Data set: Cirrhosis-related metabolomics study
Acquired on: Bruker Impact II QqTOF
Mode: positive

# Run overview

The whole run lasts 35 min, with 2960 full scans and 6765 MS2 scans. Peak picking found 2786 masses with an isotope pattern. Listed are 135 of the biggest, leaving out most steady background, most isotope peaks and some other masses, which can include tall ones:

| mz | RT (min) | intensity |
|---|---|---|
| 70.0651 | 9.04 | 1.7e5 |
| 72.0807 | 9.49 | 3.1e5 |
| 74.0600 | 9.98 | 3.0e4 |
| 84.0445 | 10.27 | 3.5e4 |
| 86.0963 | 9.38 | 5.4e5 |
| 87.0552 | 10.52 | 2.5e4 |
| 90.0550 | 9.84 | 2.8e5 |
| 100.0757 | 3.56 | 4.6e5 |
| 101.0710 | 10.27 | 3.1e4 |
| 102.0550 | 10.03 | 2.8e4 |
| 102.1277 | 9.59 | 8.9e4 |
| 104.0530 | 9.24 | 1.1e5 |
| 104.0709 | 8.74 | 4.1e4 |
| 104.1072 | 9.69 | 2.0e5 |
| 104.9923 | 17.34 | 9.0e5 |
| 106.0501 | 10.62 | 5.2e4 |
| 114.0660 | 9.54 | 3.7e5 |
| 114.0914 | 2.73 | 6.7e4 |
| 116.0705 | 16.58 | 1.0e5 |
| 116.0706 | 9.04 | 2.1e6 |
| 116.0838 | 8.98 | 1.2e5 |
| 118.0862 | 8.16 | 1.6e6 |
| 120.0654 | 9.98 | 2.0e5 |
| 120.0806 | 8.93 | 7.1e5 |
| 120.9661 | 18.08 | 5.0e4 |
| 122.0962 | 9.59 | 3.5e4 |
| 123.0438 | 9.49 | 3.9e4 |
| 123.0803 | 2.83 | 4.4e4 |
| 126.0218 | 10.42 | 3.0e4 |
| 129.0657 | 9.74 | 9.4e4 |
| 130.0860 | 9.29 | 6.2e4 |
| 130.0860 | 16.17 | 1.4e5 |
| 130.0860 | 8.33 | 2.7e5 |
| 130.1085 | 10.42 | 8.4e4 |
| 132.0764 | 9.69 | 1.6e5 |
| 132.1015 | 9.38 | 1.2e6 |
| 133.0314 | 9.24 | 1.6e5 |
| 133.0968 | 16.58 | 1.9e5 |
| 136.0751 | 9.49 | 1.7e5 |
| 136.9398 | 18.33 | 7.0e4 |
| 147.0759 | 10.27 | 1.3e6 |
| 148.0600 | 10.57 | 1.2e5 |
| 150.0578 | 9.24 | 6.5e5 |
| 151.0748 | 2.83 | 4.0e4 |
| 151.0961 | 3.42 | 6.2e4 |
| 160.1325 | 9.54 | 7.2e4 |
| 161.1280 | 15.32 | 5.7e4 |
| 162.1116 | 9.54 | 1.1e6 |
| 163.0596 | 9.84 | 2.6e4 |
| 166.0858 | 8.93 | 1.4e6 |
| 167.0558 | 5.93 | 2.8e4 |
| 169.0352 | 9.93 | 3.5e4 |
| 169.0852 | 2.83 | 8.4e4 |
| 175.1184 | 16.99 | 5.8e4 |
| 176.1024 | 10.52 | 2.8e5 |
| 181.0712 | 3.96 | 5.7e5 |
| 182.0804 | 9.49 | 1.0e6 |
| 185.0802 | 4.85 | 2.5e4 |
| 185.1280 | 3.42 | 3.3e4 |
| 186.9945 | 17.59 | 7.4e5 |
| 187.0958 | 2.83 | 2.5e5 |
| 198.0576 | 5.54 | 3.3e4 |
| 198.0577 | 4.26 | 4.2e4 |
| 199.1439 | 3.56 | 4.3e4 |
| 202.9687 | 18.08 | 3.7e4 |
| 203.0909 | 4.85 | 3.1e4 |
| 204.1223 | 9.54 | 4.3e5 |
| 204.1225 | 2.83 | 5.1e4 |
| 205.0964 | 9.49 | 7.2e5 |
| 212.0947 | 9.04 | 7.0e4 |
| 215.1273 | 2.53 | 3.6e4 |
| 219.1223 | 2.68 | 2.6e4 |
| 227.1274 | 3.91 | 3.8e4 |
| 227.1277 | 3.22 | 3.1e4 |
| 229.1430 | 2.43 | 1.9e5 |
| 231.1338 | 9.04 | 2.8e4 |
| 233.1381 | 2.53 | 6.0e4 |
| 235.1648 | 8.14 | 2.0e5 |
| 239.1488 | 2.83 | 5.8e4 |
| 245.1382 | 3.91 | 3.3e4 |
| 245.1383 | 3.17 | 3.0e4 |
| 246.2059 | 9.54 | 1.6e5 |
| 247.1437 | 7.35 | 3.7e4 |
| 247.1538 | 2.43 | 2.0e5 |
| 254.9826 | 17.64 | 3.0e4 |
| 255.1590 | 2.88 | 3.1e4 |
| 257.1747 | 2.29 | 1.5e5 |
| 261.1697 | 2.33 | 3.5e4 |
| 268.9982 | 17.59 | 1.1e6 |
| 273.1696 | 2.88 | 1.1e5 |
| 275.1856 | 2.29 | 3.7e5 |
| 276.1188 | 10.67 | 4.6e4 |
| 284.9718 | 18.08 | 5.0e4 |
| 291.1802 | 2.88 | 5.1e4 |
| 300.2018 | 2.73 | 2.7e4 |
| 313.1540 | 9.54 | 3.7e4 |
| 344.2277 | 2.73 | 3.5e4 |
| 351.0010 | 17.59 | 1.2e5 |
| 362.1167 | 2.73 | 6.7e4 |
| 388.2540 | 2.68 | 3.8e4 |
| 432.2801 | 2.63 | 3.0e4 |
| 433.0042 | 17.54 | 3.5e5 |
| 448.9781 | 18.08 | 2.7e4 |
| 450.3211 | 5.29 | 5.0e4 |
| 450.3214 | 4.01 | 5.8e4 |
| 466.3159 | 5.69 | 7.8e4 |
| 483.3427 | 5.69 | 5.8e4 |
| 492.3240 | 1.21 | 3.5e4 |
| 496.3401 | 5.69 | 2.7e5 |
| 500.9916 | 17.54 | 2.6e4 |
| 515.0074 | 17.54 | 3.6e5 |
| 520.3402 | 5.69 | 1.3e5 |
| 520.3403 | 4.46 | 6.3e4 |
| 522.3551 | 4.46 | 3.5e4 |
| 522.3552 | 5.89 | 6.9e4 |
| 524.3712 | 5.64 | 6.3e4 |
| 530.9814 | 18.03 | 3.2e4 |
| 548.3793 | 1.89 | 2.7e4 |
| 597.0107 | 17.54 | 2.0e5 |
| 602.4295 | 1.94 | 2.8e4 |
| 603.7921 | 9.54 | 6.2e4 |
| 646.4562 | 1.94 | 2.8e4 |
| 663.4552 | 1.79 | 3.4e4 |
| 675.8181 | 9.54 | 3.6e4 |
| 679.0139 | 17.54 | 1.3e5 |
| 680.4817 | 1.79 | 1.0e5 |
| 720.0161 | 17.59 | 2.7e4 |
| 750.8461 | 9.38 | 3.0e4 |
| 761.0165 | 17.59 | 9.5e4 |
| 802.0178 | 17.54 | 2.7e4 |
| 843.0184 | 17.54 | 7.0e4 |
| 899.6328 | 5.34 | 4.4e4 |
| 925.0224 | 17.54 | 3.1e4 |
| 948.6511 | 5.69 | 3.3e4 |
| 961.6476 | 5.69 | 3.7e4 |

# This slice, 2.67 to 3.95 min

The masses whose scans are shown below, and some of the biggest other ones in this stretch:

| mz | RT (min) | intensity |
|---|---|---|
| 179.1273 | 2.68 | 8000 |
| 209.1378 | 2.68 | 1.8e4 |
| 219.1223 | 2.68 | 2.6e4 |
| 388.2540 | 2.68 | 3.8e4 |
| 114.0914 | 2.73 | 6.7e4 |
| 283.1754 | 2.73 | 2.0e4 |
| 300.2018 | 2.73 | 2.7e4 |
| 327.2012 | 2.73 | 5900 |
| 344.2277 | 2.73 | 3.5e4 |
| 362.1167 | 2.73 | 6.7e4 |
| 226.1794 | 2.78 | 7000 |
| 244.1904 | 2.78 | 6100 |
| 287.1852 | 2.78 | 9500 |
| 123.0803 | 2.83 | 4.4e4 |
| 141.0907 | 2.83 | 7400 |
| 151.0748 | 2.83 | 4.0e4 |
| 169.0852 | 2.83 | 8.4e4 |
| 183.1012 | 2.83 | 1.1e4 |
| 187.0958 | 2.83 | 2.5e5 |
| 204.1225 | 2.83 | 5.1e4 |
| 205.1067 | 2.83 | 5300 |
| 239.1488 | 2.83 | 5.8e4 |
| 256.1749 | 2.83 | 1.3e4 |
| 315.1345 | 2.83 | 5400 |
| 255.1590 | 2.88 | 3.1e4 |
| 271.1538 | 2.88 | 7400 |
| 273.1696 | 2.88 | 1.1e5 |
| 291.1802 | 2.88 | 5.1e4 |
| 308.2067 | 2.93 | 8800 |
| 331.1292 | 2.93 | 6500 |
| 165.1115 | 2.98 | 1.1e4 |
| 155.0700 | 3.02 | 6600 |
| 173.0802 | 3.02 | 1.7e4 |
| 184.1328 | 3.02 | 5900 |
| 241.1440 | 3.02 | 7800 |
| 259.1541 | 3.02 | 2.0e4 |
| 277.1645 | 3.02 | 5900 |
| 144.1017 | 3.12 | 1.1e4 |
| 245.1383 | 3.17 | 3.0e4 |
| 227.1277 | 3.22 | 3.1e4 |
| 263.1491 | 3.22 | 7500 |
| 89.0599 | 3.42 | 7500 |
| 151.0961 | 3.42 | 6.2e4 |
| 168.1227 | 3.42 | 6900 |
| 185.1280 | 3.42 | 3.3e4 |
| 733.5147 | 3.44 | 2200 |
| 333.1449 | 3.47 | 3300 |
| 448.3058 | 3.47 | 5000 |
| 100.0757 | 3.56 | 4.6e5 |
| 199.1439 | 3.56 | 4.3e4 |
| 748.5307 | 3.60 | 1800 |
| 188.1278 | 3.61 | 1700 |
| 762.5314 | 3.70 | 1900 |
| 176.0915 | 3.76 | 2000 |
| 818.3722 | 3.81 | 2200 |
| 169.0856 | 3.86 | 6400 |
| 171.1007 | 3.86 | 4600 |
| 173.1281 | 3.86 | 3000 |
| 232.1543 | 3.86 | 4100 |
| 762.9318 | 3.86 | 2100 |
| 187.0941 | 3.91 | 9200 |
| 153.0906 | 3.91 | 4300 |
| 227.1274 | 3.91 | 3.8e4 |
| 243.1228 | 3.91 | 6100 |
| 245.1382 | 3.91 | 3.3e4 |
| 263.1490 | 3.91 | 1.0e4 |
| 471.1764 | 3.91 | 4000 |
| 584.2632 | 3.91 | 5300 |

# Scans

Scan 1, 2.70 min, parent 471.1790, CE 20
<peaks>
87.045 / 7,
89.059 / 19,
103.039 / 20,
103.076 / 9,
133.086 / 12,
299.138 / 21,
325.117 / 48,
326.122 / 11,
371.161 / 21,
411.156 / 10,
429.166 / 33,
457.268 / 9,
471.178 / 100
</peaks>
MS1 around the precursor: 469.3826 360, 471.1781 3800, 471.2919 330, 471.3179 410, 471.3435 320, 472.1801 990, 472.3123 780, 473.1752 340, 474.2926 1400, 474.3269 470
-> Losses from the precursor: C2H2O to 429.166, C2H4O2 to 411.156. Fragments with one fitting formula: 89.059 C4H9O2+, 87.045 C4H7O2+. No formula scored well. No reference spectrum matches.

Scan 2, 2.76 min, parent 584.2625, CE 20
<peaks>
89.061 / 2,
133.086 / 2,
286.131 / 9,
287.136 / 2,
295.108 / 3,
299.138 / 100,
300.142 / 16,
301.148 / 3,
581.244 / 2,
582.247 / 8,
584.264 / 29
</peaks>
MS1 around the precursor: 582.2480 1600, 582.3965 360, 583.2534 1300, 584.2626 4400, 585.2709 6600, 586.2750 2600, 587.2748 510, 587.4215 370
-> No formula scored well. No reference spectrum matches.

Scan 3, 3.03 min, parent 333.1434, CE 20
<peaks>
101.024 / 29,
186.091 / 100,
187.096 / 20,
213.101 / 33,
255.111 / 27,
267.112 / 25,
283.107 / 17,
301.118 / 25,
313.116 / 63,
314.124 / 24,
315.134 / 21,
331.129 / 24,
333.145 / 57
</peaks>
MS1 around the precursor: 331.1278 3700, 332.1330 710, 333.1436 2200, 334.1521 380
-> C17H21N2O5+; most likely C17H20N2O5 as [M+H]+. No structure assigned. This scan alone may not settle the call. (p = 0.90).
Peak assignments: m/z 101.024 C4H5O3+; m/z 186.091 C12H12NO+; m/z 213.101 C13H13N2O+; m/z 255.111 C15H15N2O2+ loss of C2H6O3; m/z 267.112 C16H15N2O2+; m/z 283.107 C16H15N2O3+; m/z 301.118 C16H17N2O4+ loss of CH4O; m/z 315.134 C17H19N2O4+ loss of H2O; m/z 333.145 precursor

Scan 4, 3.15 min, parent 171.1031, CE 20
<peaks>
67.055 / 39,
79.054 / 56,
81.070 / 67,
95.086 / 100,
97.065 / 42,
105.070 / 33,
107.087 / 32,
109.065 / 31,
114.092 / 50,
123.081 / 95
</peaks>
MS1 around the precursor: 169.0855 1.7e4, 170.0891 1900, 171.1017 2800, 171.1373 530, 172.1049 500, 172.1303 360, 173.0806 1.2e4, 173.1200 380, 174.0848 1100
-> C9H15O3+; most likely C9H14O3 as [M+H]+. No structure assigned. (p = 0.83).
Peak assignments: m/z 67.055 C5H7+; m/z 79.054 C6H7+ loss of C3H8O3; m/z 81.070 C6H9+ loss of C3H6O3; m/z 95.086 C7H11+ loss of C2H4O3; m/z 97.065 C6H9O+ loss of C3H6O2; m/z 105.070 C8H9+; m/z 107.087 C8H11+ loss of CH2O2 + H2O; m/z 109.065 C7H9O+ loss of C2H6O2; m/z 123.081 C8H11O+ loss of CH4O2

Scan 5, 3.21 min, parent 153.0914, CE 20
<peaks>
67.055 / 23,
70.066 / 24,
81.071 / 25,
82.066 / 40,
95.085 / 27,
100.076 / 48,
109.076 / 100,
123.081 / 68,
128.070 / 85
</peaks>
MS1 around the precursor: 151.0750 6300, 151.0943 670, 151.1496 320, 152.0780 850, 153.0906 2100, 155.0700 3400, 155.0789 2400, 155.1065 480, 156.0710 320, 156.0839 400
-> Comes out with scan 4, and the two masses fit one molecule, C9H14O3, as [M+H]+ there and [M+H-H2O]+ here. Without that clue: Losses from the precursor: CH2O to 123.081. Fragments with one fitting formula: 82.066 C5H8N+, 81.071 C6H9+. No formula scored well. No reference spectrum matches.

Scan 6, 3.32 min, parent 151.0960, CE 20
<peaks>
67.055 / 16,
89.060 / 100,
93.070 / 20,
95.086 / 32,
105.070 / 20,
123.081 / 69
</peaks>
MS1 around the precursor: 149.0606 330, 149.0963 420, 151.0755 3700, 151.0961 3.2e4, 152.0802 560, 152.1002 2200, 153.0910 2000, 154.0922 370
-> Likely Triethylene glycol, OCCOCCOCCO (C6H14O4, [M+H]+). Some main peaks are unassigned, so the spectrum may be mixed.

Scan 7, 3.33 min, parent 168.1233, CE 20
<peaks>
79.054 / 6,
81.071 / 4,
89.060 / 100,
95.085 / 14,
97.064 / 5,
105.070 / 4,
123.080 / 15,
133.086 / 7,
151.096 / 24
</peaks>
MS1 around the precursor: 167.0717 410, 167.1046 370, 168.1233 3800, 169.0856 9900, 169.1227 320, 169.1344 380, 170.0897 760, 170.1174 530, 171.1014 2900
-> Comes out with scan 6, and the two masses fit one molecule, C6H14O4, as [M+H]+ there and [M+NH4]+ here. Likely Triethylene glycol, OCCOCCOCCO (C6H14O4, [M+NH4]+). (p = 0.78).
Peak assignments: m/z 79.054 C6H7+; m/z 89.060 C4H9O2+ (piece *CCOCCO); m/z 97.064 C6H9O+; m/z 133.086 C6H13O3+ loss of H2O + NH3; m/z 151.096 C6H15O4+ loss of NH3
Candidates for C6H14O4 [M+NH4]+, with the chance of each: Triethylene glycol, OCCOCCOCCO (78%); none of these (22%)

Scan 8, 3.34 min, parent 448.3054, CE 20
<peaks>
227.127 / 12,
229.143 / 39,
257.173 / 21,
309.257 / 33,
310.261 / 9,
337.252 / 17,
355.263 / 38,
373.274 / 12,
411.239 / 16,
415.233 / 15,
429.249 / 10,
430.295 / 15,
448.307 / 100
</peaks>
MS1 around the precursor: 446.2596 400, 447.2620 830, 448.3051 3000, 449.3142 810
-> Composition C26H42NO5+; not identified further. This scan alone may not settle the call. (p = 0.93).
Peak assignments: m/z 227.127 C12H19O4+; m/z 229.143 C12H21O4+; m/z 257.173 C14H25O4+; m/z 309.257 C23H33+; m/z 337.252 C24H33O+; m/z 355.263 C24H35O2+ loss of C2H7NO3; m/z 373.274 C24H37O3+ loss of C2H5NO2; m/z 430.295 C26H40NO4+ loss of H2O; m/z 448.307 precursor
Candidates for C26H43NO6 [M+H-H2O]+, with the chance of each: glycocholic acid, CC(CCC(=O)NCC(=O)O)C1CCC2C3C(O)CC4CC(O)CCC4(C)C3CC(O)C12C (12%); none of these (88%)

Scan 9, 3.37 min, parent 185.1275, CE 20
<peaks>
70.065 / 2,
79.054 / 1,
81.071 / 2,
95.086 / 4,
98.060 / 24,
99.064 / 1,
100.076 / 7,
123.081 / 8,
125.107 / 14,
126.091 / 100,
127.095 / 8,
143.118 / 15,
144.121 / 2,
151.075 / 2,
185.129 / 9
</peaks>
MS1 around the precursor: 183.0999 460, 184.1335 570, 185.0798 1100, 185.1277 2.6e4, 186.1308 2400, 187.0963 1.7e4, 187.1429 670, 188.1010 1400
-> Likely N-[3-(2-oxopyrrolidin-1-yl)propyl]acetamide, CC(=O)NCCCN1CCCC1=O (C9H16N2O2, [M+H]+). (p = 0.76). Class: Pyrrolidines.
Peak assignments: m/z 95.086 C7H11+ loss of C2H6N2O2; m/z 98.060 C5H8NO+ loss of C4H9NO; m/z 100.076 C5H10NO+ loss of C4H7NO; m/z 123.081 C8H11O+ loss of CH6N2O; m/z 125.107 C7H13N2+ loss of C2H4O2; m/z 126.091 C7H12NO+ (piece *CCCN1CCCC1=O); m/z 143.118 C7H15N2O+ loss of C2H2O; m/z 185.129 precursor
Candidates for C9H16N2O2 [M+H]+, with the chance of each: N-[3-(2-oxopyrrolidin-1-yl)propyl]acetamide, CC(=O)NCCCN1CCCC1=O (76%); none of these (24%)

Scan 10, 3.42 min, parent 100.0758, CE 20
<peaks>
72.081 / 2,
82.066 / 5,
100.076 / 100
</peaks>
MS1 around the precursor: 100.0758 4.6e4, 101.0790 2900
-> Composition C5H10NO+; not identified further. (p = 1.00).
Peak assignments: m/z 72.081 C4H10N+ loss of CO; m/z 82.066 C5H8N+ loss of H2O; m/z 100.076 precursor

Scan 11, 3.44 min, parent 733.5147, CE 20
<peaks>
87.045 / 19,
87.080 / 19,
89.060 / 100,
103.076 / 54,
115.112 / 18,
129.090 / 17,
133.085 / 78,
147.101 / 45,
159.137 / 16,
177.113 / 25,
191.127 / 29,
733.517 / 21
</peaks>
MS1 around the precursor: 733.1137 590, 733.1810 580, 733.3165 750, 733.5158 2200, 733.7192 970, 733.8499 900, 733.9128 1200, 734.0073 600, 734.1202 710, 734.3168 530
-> Fragments with one fitting formula: 89.060 C4H9O2+, 87.045 C4H7O2+. No formula scored well. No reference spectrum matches. The spectrum may be mixed.

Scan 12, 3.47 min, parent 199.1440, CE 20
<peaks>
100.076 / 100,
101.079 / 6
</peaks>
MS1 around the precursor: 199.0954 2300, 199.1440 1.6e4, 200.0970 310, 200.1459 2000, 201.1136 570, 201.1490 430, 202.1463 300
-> Composition C10H19N2O2+; not identified further. (p = 0.98).
Peak assignments: m/z 100.076 C5H10NO+ loss of C5H9NO

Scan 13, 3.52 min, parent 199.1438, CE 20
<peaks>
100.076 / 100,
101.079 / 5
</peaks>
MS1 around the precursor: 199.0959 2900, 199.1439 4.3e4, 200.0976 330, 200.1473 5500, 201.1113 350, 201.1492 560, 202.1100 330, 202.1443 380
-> Composition C10H19N2O2+; not identified further. (p = 0.98).
Peak assignments: m/z 100.076 C5H10NO+ loss of C5H9NO

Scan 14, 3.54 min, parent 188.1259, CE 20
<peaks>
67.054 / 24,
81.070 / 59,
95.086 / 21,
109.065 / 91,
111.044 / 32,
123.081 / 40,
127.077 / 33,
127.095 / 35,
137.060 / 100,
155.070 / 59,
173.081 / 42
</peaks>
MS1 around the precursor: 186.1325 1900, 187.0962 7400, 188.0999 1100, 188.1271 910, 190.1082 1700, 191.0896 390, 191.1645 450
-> Tentative composition C9H18NO3+. This ion alone may not settle the call. (p = 0.77) The spectrum may be mixed.
Peak assignments: m/z 67.054 C5H7+; m/z 81.070 C6H9+; m/z 95.086 C7H11+ loss of C2H7NO3; m/z 109.065 C7H9O+; m/z 111.044 C6H7O2+; m/z 123.081 C8H11O+; m/z 127.077 C7H11O2+ loss of C2H7NO

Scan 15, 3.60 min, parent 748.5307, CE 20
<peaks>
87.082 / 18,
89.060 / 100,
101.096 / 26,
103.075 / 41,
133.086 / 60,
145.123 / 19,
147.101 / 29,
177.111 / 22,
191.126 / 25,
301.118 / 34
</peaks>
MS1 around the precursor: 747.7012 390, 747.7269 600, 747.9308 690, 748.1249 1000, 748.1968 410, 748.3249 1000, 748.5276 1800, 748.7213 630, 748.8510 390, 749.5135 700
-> Fragments with one fitting formula: 89.060 C4H9O2+. Tentative formulas, best first: C41H75NNaO9+ 0.25. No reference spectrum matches. The spectrum may be mixed.

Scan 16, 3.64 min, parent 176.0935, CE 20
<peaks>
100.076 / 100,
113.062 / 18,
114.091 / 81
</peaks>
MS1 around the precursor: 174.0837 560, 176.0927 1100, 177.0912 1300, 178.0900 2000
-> Composition C7H14NO4+; not identified further. This scan alone may not settle the call. (p = 0.97).
Peak assignments: m/z 100.076 C5H10NO+ loss of C2H4O3; m/z 113.062 C6H9O2+ loss of CH5NO2; m/z 114.091 C6H12NO+ loss of CH2O3
Candidates for C7H13NO4 [M+H]+, with the chance of each: 2-aminoheptanedioic acid, NC(CCCCC(=O)O)C(=O)O (10%); none of these (90%)

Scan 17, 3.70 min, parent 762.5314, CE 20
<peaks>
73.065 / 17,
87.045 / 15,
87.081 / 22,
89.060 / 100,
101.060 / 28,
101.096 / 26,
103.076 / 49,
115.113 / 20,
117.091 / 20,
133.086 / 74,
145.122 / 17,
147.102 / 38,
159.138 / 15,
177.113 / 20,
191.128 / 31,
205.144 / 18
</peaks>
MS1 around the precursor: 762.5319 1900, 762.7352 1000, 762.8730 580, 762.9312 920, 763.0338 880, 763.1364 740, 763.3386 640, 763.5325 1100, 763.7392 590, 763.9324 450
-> Fragments with one fitting formula: 115.113 C7H15O+, 89.060 C4H9O2+, 87.045 C4H7O2+. No formula scored well. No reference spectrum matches. The spectrum may be mixed.

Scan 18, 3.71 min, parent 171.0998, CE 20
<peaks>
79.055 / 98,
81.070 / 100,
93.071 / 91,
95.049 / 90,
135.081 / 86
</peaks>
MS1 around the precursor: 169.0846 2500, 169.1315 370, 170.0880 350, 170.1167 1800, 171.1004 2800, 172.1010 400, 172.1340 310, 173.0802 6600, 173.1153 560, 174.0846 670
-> Tentative composition C9H15O3+. (p = 0.73).
Peak assignments: m/z 79.055 C6H7+ loss of C3H8O3; m/z 81.070 C6H9+ loss of C3H6O3; m/z 93.071 C7H9+ loss of C2H6O3; m/z 95.049 C6H7O+ loss of C3H8O2; m/z 135.081 C9H11O+ loss of 2 H2O

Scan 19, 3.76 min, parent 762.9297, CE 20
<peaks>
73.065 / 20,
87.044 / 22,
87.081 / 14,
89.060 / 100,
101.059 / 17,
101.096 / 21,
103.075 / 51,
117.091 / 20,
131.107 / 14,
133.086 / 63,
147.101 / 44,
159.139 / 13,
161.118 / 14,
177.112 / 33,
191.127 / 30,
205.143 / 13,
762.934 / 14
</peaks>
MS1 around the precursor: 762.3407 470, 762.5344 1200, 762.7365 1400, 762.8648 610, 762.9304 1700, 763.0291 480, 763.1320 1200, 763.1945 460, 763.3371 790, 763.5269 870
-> Fragments with one fitting formula: 89.060 C4H9O2+, 87.044 C4H7O2+. No formula scored well. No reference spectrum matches. The spectrum may be mixed.

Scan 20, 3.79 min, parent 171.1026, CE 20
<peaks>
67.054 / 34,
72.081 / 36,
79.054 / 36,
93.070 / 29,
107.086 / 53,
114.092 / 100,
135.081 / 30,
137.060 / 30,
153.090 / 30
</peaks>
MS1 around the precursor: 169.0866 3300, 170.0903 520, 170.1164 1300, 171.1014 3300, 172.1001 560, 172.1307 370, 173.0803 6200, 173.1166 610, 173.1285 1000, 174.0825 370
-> C9H15O3+; most likely C9H14O3 as [M+H]+. No structure assigned. This scan alone may not settle the call. (p = 0.83).
Peak assignments: m/z 67.054 C5H7+; m/z 79.054 C6H7+ loss of C3H8O3; m/z 93.070 C7H9+ loss of C2H6O3; m/z 107.086 C8H11+ loss of CH2O2 + H2O; m/z 135.081 C9H11O+ loss of 2 H2O; m/z 137.060 C8H9O2+; m/z 153.090 C9H13O2+ loss of H2O

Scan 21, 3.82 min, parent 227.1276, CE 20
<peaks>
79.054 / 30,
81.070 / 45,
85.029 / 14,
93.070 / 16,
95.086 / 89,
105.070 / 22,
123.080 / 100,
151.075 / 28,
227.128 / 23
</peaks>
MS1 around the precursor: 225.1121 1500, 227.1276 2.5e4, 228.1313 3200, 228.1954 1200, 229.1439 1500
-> C12H19O4+; most likely C12H18O4 as [M+H]+. No structure assigned. (p = 0.84).
Peak assignments: m/z 79.054 C6H7+; m/z 81.070 C6H9+; m/z 85.029 C4H5O2+; m/z 93.070 C7H9+; m/z 95.086 C7H11+; m/z 105.070 C8H9+; m/z 123.080 C8H11O+; m/z 151.075 C9H11O2+ loss of C3H8O2; m/z 227.128 precursor

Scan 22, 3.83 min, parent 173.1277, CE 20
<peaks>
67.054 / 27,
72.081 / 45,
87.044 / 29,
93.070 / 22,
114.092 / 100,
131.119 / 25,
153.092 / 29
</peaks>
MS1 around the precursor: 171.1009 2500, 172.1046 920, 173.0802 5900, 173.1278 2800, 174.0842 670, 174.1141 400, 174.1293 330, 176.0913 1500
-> C8H17N2O2+; most likely C8H16N2O2 as [M+H]+. No structure assigned. (p = 0.89) The spectrum may be mixed.
Peak assignments: m/z 67.054 C5H7+; m/z 72.081 C4H10N+; m/z 87.044 C4H7O2+ loss of C4H10N2; m/z 93.070 C7H9+; m/z 114.092 C6H12NO+ loss of C2H5NO; m/z 131.119 C6H15N2O+ loss of C2H2O
Candidates for C8H16N2O2 [M+H]+, with the chance of each: N-(4-acetamidobutyl)acetamide, CC(=O)NCCCCNC(C)=O (25%); none of these (75%)

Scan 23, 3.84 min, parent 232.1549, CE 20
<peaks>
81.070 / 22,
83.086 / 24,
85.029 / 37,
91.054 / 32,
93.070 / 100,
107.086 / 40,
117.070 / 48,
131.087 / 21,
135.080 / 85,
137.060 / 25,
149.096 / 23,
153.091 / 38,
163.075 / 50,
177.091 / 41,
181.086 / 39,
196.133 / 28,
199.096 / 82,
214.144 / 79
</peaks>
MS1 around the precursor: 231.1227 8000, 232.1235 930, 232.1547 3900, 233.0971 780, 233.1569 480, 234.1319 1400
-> Composition C11H22NO4+; not identified further. This scan alone may not settle the call. (p = 0.96).
Peak assignments: m/z 81.070 C6H9+; m/z 83.086 C6H11+; m/z 85.029 C4H5O2+; m/z 91.054 C7H7+; m/z 93.070 C7H9+; m/z 107.086 C8H11+; m/z 117.070 C9H9+; m/z 131.087 C10H11+; m/z 135.080 C9H11O+; m/z 137.060 C8H9O2+; m/z 149.096 C10H13O+; m/z 153.091 C9H13O2+; m/z 196.133 C11H18NO2+ loss of 2 H2O; m/z 214.144 C11H20NO3+ loss of H2O

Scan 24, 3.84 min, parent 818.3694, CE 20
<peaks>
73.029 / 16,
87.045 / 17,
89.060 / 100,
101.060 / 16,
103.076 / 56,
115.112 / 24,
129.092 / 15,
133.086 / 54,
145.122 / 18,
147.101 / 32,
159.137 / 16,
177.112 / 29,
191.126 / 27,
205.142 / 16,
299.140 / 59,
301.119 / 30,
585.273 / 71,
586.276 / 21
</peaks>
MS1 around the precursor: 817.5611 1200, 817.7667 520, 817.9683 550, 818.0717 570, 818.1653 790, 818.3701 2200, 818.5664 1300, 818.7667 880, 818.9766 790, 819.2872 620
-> Fragments with one fitting formula: 89.060 C4H9O2+, 87.045 C4H7O2+, 73.029 C3H5O2+. No formula scored well. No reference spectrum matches. The spectrum may be mixed.

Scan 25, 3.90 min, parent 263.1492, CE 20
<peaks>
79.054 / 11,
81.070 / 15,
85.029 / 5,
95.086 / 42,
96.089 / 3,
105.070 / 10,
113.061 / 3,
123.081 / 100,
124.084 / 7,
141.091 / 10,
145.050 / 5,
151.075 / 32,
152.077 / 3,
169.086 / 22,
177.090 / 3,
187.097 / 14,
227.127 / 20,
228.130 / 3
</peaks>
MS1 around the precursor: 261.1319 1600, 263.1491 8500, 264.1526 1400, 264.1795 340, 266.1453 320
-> C12H23O6+; most likely C12H22O6 as [M+H]+. No structure assigned. (p = 0.97).
Peak assignments: m/z 79.054 C6H7+; m/z 81.070 C6H9+; m/z 85.029 C4H5O2+; m/z 95.086 C7H11+; m/z 105.070 C8H9+; m/z 123.081 C8H11O+; m/z 141.091 C8H13O2+; m/z 145.050 C6H9O4+; m/z 151.075 C9H11O2+; m/z 169.086 C9H13O3+; m/z 187.097 C9H15O4+ loss of C3H8O2; m/z 227.127 C12H19O4+ loss of 2 H2O

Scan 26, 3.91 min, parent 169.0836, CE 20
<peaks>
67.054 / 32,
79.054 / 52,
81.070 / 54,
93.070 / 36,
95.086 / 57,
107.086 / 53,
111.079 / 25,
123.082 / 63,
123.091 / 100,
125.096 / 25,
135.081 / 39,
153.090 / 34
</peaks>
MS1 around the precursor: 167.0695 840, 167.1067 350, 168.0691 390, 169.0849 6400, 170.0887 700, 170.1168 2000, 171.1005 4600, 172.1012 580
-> Comes out with scan 25, which has this ion among its fragments, so it may be a piece formed before the scan. Going by this scan only: Composition C9H13O3+; not identified further. Possibly formed in the source. (p = 0.95).
Peak assignments: m/z 67.054 C5H7+; m/z 79.054 C6H7+ loss of C3H6O3; m/z 81.070 C6H9+ loss of C3H4O3; m/z 93.070 C7H9+ loss of C2H4O3; m/z 95.086 C7H11+ loss of C2H2O3; m/z 107.086 C8H11+ loss of CH2O3; m/z 111.079 C7H11O+ loss of C2H2O2; m/z 123.082 C8H11O+ loss of CH2O2

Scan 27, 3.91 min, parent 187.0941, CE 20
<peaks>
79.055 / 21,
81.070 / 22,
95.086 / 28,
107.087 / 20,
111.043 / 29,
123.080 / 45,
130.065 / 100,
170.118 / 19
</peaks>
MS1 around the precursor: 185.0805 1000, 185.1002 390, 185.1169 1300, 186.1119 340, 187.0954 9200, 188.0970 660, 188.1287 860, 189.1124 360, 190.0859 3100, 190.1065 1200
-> No formula scored well. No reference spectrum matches.

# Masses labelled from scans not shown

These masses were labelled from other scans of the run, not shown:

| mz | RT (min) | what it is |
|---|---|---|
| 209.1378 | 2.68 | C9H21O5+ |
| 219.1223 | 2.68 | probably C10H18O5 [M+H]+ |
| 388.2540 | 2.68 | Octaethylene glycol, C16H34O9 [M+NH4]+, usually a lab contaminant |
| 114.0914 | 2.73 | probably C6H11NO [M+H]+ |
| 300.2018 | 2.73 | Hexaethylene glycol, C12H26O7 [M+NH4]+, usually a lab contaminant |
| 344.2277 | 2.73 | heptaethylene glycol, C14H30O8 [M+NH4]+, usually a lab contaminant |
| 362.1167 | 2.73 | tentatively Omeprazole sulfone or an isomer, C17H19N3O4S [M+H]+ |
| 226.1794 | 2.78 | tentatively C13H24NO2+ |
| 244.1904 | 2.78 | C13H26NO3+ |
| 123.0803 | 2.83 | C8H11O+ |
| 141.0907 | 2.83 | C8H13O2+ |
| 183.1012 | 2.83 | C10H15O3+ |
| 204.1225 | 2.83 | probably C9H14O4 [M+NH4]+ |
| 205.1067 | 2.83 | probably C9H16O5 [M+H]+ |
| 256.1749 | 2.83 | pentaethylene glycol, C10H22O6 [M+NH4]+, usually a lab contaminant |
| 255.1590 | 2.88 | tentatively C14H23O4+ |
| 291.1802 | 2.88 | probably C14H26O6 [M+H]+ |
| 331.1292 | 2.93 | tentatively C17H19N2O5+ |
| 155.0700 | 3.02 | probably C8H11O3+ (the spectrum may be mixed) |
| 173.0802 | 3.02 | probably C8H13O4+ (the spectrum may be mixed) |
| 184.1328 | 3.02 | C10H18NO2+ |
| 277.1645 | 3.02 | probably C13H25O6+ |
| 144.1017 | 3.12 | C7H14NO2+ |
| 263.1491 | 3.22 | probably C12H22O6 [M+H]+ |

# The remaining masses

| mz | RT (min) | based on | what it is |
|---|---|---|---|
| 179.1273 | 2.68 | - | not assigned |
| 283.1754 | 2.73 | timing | probably [M+H]+ of the molecule that gives 300.2018 (Hexaethylene glycol), usually a lab contaminant |
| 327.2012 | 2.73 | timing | probably [M+H]+ of the molecule that gives 344.2277 (heptaethylene glycol), usually a lab contaminant |
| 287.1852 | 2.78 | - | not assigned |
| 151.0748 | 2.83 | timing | probably [M+H-2H2O]+ of the molecule that gives 204.1225 (C9H14O4) |
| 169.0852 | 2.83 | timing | probably [M+H-H2O]+ of the molecule that gives 204.1225 (C9H14O4) |
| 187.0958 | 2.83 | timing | probably [M+H]+ of the molecule that gives 204.1225 (C9H14O4) |
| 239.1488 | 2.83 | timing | probably [M+H]+ of the molecule that gives 256.1749 (pentaethylene glycol), usually a lab contaminant |
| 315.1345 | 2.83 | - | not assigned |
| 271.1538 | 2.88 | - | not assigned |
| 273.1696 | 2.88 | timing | probably [M+H-H2O]+ of the molecule that gives 291.1802 (C14H26O6) |
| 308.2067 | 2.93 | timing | probably [M+NH4]+ of the molecule that gives 291.1802 (C14H26O6) |
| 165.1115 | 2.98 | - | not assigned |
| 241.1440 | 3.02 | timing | probably [M+H-2H2O]+ of the molecule that gives 277.1645 (C13H24O6) |
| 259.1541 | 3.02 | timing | probably [M+H-H2O]+ of the molecule that gives 277.1645 (C13H24O6) |
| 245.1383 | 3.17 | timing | probably [M+H-H2O]+ of the molecule that gives 263.1491 (C12H22O6) |
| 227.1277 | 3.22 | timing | probably [M+H-2H2O]+ of the molecule that gives 263.1491 (C12H22O6) |
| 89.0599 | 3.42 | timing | probably an in-source fragment of the molecule that gives 151.0961 (likely Triethylene glycol), usually a lab contaminant |
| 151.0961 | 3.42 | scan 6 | likely Triethylene glycol, C6H14O4 [M+H]+ (the spectrum may be mixed), usually a lab contaminant |
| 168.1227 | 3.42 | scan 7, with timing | probably [M+NH4]+ of the molecule that gives 151.0961 (likely Triethylene glycol), usually a lab contaminant |
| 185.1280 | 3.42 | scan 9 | likely N-[3-(2-oxopyrrolidin-1-yl)propyl]acetamide, C9H16N2O2 [M+H]+ |
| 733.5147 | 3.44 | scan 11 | not assigned |
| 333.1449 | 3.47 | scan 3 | probably C17H20N2O5 [M+H]+ |
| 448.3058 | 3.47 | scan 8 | probably C26H42NO5+ |
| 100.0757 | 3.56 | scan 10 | C5H10NO+ |
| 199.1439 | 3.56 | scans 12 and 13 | C10H19N2O2+ |
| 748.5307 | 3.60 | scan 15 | not assigned |
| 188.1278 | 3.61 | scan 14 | tentatively C9H18NO3+ (the spectrum may be mixed) |
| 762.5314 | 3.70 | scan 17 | not assigned |
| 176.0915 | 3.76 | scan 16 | probably C7H14NO4+ |
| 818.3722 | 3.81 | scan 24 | not assigned |
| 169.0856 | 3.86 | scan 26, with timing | C9H13O3+, probably an in-source fragment of the molecule that gives 263.1490 (C12H22O6) |
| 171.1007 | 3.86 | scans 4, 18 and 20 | probably C9H14O3 [M+H]+ |
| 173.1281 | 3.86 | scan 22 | probably C8H16N2O2 [M+H]+ (the spectrum may be mixed) |
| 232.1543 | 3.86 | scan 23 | probably C11H22NO4+ |
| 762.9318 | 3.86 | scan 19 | not assigned |
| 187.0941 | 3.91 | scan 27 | not assigned |
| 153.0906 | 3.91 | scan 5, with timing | probably [M+H-H2O]+ of the molecule that gives 171.1007 (C9H14O3) |
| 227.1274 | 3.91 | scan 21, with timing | probably [M+H-2H2O]+ of the molecule that gives 263.1490 (C12H22O6) |
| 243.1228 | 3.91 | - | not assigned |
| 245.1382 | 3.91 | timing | probably [M+H-H2O]+ of the molecule that gives 263.1490 (C12H22O6) |
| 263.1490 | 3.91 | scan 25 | probably C12H22O6 [M+H]+ |
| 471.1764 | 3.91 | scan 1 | not assigned |
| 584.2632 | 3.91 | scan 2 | not assigned |

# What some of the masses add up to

- At 2.73 min, 2 masses probably come from one molecule, heptaethylene glycol (C14H30O8), usually a lab contaminant: 344.2277 [M+NH4]+ and 327.2012 [M+H]+.
- At 2.73 min, 2 masses probably come from one molecule, Hexaethylene glycol (C12H26O7), usually a lab contaminant: 300.2018 [M+NH4]+ and 283.1754 [M+H]+.
- At 2.83 min, 2 masses probably come from one molecule, pentaethylene glycol (C10H22O6), usually a lab contaminant: 256.1749 [M+NH4]+ and 239.1488 [M+H]+.
- At 2.83 min, 4 masses probably come from one molecule, C9H14O4: 204.1225 [M+NH4]+, 187.0958 [M+H]+, 169.0852 [M+H-H2O]+ and 151.0748 [M+H-2H2O]+.
- At 2.88 min, 3 masses probably come from one molecule, C14H26O6: 291.1802 [M+H]+, 308.2067 [M+NH4]+ and 273.1696 [M+H-H2O]+.
- At 3.02 min, 3 masses probably come from one molecule, C13H24O6: 277.1645 [M+H]+, 259.1541 [M+H-H2O]+ and 241.1440 [M+H-2H2O]+.
- At 3.22 min, 3 masses probably come from one molecule, C12H22O6: 263.1491 [M+H]+, 245.1383 [M+H-H2O]+ and 227.1277 [M+H-2H2O]+.
- At 3.42 min, 3 masses probably come from one molecule, likely Triethylene glycol (C6H14O4), usually a lab contaminant: 151.0961 [M+H]+, 168.1227 [M+NH4]+ and 89.0599 fragment.
- At 3.86 min, 2 masses probably come from one molecule, C9H14O3: 171.1007 [M+H]+ and 153.0906 [M+H-H2O]+.
- At 3.91 min, 4 masses probably come from one molecule, C12H22O6: 263.1490 [M+H]+, 245.1382 [M+H-H2O]+, 227.1274 [M+H-2H2O]+ and 169.0856 fragment.